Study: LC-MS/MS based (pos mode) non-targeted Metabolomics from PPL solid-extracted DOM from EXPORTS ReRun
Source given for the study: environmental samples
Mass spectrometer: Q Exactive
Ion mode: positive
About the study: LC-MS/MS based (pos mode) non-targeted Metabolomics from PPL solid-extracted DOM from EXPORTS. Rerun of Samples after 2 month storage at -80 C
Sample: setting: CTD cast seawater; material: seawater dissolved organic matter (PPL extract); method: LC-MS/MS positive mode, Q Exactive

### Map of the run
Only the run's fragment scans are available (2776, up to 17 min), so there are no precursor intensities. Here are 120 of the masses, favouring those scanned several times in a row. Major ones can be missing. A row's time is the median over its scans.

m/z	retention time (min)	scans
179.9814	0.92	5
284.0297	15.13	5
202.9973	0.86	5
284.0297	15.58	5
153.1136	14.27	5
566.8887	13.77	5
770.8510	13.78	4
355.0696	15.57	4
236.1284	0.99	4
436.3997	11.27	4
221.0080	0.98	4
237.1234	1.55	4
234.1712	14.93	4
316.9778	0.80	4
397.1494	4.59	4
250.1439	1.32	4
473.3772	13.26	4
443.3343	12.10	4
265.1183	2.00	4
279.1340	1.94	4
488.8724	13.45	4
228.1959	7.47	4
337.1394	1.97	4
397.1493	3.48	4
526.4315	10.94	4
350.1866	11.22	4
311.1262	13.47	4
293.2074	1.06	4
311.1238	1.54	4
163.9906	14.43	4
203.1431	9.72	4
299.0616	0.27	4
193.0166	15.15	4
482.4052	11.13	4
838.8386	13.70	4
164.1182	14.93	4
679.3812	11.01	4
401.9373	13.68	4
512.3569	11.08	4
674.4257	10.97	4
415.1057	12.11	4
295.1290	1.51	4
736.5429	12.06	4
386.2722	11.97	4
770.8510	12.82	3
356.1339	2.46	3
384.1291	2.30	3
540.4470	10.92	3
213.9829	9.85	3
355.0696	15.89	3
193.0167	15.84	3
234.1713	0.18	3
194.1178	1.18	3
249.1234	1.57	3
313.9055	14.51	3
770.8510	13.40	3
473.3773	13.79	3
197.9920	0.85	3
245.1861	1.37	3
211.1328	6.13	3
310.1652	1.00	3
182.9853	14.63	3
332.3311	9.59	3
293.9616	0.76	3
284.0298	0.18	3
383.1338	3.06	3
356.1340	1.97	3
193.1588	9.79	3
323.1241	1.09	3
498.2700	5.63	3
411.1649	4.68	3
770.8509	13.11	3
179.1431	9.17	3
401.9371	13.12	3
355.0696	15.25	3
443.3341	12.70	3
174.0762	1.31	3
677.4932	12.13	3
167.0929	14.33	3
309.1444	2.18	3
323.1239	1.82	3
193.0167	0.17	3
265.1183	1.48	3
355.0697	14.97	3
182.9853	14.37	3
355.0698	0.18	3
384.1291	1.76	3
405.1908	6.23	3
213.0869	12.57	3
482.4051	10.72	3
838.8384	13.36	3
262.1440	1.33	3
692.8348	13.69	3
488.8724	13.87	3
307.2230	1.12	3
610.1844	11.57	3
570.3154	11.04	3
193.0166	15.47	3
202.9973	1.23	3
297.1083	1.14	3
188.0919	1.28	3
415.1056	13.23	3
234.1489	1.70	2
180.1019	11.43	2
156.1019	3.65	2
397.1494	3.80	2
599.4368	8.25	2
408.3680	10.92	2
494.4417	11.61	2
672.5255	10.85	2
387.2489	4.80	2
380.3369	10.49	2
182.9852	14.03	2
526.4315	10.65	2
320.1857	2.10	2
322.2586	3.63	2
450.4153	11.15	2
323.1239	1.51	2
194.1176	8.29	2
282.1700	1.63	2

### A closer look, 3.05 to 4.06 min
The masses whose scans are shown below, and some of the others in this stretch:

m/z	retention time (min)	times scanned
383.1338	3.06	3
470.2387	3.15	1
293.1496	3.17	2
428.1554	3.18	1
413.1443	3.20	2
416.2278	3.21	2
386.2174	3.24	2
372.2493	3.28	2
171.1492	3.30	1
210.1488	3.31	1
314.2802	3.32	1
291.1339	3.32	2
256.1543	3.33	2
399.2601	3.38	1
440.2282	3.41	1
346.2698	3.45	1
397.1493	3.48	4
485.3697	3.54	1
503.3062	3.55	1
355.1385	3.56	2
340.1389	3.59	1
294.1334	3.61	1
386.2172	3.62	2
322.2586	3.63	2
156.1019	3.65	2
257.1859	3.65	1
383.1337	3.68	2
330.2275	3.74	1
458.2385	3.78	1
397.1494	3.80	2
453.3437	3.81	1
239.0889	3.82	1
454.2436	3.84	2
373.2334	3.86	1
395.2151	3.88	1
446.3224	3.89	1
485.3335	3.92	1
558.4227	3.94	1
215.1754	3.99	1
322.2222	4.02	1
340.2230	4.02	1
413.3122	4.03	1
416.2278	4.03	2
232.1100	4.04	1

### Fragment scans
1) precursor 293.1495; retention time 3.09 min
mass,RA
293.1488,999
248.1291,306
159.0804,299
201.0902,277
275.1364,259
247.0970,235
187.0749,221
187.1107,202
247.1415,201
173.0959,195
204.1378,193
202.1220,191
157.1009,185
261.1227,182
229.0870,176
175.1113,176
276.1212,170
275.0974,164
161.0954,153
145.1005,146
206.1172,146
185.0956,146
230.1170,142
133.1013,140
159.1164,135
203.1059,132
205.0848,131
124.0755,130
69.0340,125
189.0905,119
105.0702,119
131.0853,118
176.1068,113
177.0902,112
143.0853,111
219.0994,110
Ion formula C15H21N2O4+; adduct and structure open. This scan alone may not settle the call.

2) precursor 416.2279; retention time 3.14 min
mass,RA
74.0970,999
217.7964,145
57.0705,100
Low-mass fragments fit 74.0970 C4H12N+, 57.0705 C4H9+. Formula candidates: C20H34NO8+, score 0.64. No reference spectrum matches.

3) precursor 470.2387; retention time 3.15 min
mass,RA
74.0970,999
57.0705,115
Low-mass fragments fit 74.0970 C4H12N+, 57.0705 C4H9+. Formula candidates: C23H36NO9+, score 0.56. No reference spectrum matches.

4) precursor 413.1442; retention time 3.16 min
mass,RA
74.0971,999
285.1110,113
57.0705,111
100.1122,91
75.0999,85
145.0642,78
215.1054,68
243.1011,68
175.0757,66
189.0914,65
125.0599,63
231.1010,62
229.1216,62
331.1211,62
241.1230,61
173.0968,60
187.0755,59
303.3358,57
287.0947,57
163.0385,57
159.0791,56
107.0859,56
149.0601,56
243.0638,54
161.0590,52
Ion formula C19H25O10+; adduct and structure open. This scan alone may not settle the call. Some main peaks are unassigned, so the spectrum may be mixed.

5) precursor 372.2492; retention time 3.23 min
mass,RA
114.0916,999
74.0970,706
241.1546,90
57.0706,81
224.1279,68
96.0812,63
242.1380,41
Likely formula C18H33N3O5 ([M+H]+, ion C18H34N3O5+). (p = 0.71). Class: Fatty Acyls. This scan alone may not settle the call.
Annotated peaks: 57.0706 C4H9+; 74.0970 C4H12N+; 96.0812 C6H10N+; 114.0916 C6H12NO+; 224.1279 C12H18NO3+; 241.1546 C12H21N2O3+

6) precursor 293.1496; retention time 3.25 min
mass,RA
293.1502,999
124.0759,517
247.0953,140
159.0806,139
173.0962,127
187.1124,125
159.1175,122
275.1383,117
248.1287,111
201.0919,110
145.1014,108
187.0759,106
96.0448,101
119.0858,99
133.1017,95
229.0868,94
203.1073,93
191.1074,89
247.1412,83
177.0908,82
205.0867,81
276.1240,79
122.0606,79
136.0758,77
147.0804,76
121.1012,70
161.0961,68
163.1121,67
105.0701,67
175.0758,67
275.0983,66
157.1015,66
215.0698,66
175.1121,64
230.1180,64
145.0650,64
Tentative composition C15H21N2O4+. This scan alone may not settle the call. (p = 0.82).
Annotated peaks: 96.0448 C5H6NO+; 105.0701 C8H9+; 119.0858 C9H11+; 121.1012 C9H13+; 122.0606 C7H8NO+; 124.0759 C7H10NO+; 133.1017 C10H13+; 136.0758 C8H10NO+; 145.0650 C10H9O+; 145.1014 C11H13+; 147.0804 C10H11O+; 157.1015 C12H13+; 159.0806 C11H11O+; 159.1175 C12H15+; 161.0961 C11H13O+; 163.1121 C11H15O+; 173.0962 C12H13O+; 175.0758 C11H11O2+; 175.1121 C12H15O+; 177.0908 C11H13O2+; 187.0759 C12H11O2+; 187.1124 C13H15O+; 191.1074 C12H15O2+; 201.0919 C13H13O2+ (loss of C2H8N2O2); 203.1073 C13H15O2+ (loss of C2H6N2O2); 205.0867 C12H13O3+ (loss of C3H8N2O); 229.0868 C14H13O3+; 230.1180 C14H16NO2+ (loss of CH5NO2); 248.1287 C14H18NO3+ (loss of CH3NO); 276.1240 C15H18NO4+ (loss of NH3); 293.1502 precursor

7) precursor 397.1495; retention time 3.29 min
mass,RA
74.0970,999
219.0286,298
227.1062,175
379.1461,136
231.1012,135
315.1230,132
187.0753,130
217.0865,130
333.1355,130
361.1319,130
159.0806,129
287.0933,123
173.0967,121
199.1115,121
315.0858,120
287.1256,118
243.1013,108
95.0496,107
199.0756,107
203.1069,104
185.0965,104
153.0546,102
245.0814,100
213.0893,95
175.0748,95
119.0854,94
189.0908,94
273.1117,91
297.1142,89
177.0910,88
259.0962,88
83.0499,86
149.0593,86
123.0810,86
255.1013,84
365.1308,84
Likely formula C19H24O9 ([M+H]+, ion C19H25O9+).

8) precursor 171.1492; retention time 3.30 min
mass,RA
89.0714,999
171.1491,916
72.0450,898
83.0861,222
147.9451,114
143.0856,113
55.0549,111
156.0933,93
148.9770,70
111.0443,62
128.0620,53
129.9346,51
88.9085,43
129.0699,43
Likely formula C9H18N2O ([M+H]+, ion C9H19N2O+). (p = 0.88).
Annotated peaks: 55.0549 C4H7+; 72.0450 C3H6NO+ (loss of C6H13N); 83.0861 C6H11+ (loss of C3H8N2O); 89.0714 C3H9N2O+ (loss of C6H10); 171.1491 precursor
Chance of each structure for C9H18N2O [M+H]+: 14% 3-Cyclohexyl-1,1-dimethylurea, CN(C)C(=O)NC1CCCCC1; 86% something else

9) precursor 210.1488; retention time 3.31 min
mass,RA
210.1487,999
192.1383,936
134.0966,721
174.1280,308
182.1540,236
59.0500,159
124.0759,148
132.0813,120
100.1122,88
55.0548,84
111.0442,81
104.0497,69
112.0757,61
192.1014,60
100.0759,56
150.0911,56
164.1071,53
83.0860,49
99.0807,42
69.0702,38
Tentatively 1-[N-(2-hydroxypropyl)anilino]propan-2-ol, CC(O)CN(CC(C)O)c1ccccc1 (C12H19NO2, [M+H]+). (p = 0.67). Class: Organonitrogen compounds.
Annotated peaks: 55.0548 C4H7+; 59.0500 C3H7O+; 69.0702 C5H9+; 83.0860 C6H11+; 99.0807 C6H11O+; 100.0759 C5H10NO+; 100.1122 C6H14N+; 104.0497 C7H6N+; 111.0442 C6H7O2+ (loss of C6H13N); 112.0757 C6H10NO+ (loss of C6H10O); 124.0759 C7H10NO+ (loss of C5H10O); 132.0813 C9H10N+; 134.0966 C9H12N+ (loss of C3H8O2); 150.0911 C9H12NO+ (loss of C3H8O); 164.1071 C10H14NO+ (loss of C2H6O); 174.1280 C12H16N+ (loss of 2 H2O); 182.1540 C11H20NO+ (loss of CO); 192.1383 C12H18NO+ (loss of H2O); 210.1487 precursor
Chance of each structure for C12H19NO2 [M+H]+: 67% 1-[N-(2-hydroxypropyl)anilino]propan-2-ol, CC(O)CN(CC(C)O)c1ccccc1; 4% 1-[2-(2-hydroxypropylamino)phenyl]propan-2-ol, CC(O)CNc1ccccc1CC(C)O; 29% something else

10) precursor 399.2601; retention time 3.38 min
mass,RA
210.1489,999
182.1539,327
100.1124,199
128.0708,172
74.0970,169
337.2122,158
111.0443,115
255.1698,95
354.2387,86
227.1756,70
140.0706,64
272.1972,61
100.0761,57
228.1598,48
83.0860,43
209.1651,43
Likely formula C19H34N4O5 ([M+H]+, ion C19H35N4O5+). (p = 0.87). Class: Carboxylic acids and derivatives.
Annotated peaks: 74.0970 C4H12N+; 83.0860 C6H11+; 100.0761 C5H10NO+; 100.1124 C6H14N+; 111.0443 C6H7O2+; 128.0708 C6H10NO2+; 140.0706 C7H10NO2+; 182.1539 C11H20NO+; 209.1651 C12H21N2O+; 210.1489 C12H20NO2+; 227.1756 C12H23N2O2+; 228.1598 C12H22NO3+; 272.1972 C13H26N3O3+; 337.2122 C18H29N2O4+ (loss of CH6N2O)

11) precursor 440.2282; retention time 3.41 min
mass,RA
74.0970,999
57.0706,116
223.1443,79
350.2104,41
Low-mass fragments fit 74.0970 C4H12N+. Formula candidates: C22H34NO8+, score 0.32. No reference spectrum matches.

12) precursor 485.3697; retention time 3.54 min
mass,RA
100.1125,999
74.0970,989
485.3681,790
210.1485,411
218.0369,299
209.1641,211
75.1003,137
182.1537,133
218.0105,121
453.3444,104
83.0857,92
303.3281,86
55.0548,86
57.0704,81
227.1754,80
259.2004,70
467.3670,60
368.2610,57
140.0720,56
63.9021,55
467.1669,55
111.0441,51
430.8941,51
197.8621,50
Neutral losses: CH4O to 453.3444. Low-mass fragments fit 111.0441 C6H7O2+, 100.1125 C6H14N+, 83.0857 C6H11+, 74.0970 C4H12N+, 57.0704 C4H9+, 55.0548 C4H7+. Formula candidates: C25H49N4O5+, score 0.14. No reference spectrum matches.

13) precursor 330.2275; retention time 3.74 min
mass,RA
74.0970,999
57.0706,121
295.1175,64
Tentative composition C17H32NO5+. (p = 0.53).
Annotated peaks: 57.0706 C4H9+; 74.0970 C4H12N+

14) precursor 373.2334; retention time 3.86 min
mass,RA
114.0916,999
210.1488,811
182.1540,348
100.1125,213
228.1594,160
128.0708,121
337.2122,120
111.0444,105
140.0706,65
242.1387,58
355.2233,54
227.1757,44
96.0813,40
Tentatively O=C(O)CCCCC(=O)NCCCCCCNC(=O)CCCCC(=O)O or a related isomer (C18H32N2O6, [M+H]+). (p = 0.51). Class: Carboxylic acids and derivatives.
Annotated peaks: 96.0813 C6H10N+; 100.1125 C6H14N+; 111.0444 C6H7O2+; 114.0916 C6H12NO+; 128.0708 C6H10NO2+; 140.0706 C7H10NO2+; 182.1540 C11H20NO+; 210.1488 C12H20NO2+; 227.1757 C12H23N2O2+; 228.1594 C12H22NO3+; 242.1387 C12H20NO4+; 355.2233 C18H31N2O5+ (loss of H2O)
Chance of each structure for C18H32N2O6 [M+H]+: 25% O=C(O)CCCCC(=O)NCCCCCCNC(=O)CCCCC(=O)O; 75% something else

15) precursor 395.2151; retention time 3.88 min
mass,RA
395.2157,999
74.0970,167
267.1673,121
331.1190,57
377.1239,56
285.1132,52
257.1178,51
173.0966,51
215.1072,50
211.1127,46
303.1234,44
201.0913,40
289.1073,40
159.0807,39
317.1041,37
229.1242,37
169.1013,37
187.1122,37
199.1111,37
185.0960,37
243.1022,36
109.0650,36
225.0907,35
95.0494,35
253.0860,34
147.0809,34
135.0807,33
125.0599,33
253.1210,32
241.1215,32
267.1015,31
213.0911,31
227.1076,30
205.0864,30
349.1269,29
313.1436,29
Comes out with scan 14, and together they fit one molecule, C18H32N2O6, as [M+H]+ there and [M+Na]+ here. Tentatively O=C(O)CCCCC(=O)NCCCCCCNC(=O)CCCCC(=O)O or a related isomer (C18H32N2O6, [M+Na]+). (p = 0.51). Class: Carboxylic acids and derivatives. This ion alone may not settle the call.
Annotated peaks: 74.0970 C4H12N+; 95.0494 C6H7O+; 109.0650 C7H9O+; 125.0599 C7H9O2+; 135.0807 C9H11O+; 147.0809 C10H11O+; 159.0807 C11H11O+; 169.1013 C13H13+; 173.0966 C12H13O+; 185.0960 C13H13O+; 187.1122 C13H15O+; 201.0913 C13H13O2+; 205.0864 C12H13O3+; 211.1127 C15H15O+; 213.0911 C14H13O2+; 215.1072 C14H15O2+; 225.0907 C15H13O2+; 227.1076 C15H15O2+; 243.1022 C15H15O3+; 257.1178 C16H17O3+; 395.2157 precursor

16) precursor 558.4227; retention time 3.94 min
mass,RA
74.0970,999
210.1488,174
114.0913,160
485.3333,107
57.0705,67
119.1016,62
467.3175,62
Low-mass fragments fit 114.0913 C6H12NO+, 74.0970 C4H12N+, 57.0705 C4H9+. No confident formula. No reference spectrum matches.

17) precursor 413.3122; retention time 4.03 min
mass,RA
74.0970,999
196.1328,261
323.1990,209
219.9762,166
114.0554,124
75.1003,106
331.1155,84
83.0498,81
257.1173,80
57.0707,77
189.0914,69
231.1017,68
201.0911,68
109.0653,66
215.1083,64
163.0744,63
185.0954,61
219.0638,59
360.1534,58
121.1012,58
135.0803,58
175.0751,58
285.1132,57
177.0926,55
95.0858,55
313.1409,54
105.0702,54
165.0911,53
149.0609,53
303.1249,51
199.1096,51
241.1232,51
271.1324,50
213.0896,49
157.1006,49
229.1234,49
Tentative composition C21H41N4O4+. This ion alone may not settle the call. (p = 0.83).
Annotated peaks: 57.0707 C4H9+; 74.0970 C4H12N+; 83.0498 C5H7O+; 95.0858 C7H11+; 105.0702 C8H9+; 109.0653 C7H9O+; 114.0554 C5H8NO2+; 121.1012 C9H13+; 135.0803 C9H11O+; 149.0609 C9H9O2+; 165.0911 C10H13O2+; 175.0751 C11H11O2+; 189.0914 C12H13O2+; 196.1328 C9H16N4O+•; 201.0911 C13H13O2+; 215.1083 C14H15O2+

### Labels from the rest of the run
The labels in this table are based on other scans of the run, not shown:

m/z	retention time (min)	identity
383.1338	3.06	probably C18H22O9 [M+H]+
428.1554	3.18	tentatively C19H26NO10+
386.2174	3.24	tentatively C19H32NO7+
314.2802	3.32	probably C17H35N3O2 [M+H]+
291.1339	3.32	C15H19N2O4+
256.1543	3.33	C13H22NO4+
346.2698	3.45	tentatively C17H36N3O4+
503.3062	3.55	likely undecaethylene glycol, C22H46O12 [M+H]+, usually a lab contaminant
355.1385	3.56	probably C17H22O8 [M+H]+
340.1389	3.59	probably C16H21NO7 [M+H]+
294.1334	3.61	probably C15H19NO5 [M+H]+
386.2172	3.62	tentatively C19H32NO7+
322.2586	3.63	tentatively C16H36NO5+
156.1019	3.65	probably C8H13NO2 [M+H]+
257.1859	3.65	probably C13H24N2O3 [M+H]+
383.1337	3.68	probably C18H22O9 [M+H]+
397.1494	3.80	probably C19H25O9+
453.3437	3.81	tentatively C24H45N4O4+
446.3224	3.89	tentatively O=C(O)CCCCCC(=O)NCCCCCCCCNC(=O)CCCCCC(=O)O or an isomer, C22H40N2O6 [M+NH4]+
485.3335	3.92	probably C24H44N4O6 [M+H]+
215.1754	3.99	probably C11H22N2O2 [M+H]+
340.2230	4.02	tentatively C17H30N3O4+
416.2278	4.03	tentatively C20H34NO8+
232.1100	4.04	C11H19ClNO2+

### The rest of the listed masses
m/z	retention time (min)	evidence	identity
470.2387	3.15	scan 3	unknown
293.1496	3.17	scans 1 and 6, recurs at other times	probably C15H21N2O4+ (perhaps background, or a peak's tail)
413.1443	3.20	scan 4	probably C19H25O10+ (the spectrum may be mixed)
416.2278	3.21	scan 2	unknown
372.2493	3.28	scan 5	probably C18H33N3O5 [M+H]+
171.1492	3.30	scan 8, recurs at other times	probably C9H18N2O [M+H]+ (perhaps background, or a peak's tail)
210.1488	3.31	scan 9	tentatively 1-[N-(2-hydroxypropyl)anilino]propan-2-ol, C12H19NO2 [M+H]+, usually a lab contaminant
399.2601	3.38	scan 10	probably C19H34N4O5 [M+H]+
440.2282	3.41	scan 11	unknown
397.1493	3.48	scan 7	probably C19H24O9 [M+H]+
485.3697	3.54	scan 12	unknown
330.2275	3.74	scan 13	tentatively C17H32NO5+
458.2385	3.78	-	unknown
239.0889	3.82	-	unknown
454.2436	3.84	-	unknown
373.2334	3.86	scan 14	tentatively O=C(O)CCCCC(=O)NCCCCCCNC(=O)CCCCC(=O)O or an isomer, C18H32N2O6 [M+H]+, usually a lab contaminant
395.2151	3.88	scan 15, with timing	probably [M+Na]+ of the molecule that gives 373.2334 (tentatively O=C(O)CCCCC(=O)NCCCCCCNC(=O)CCCCC(=O)O or an isomer), usually a lab contaminant
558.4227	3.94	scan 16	unknown
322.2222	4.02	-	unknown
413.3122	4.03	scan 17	tentatively C21H41N4O4+

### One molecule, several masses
- At 3.86 min, 2 masses probably come from one molecule, tentatively O=C(O)CCCCC(=O)NCCCCCCNC(=O)CCCCC(=O)O or an isomer (C18H32N2O6), usually a lab contaminant: 373.2334 [M+H]+ and 395.2151 [M+Na]+.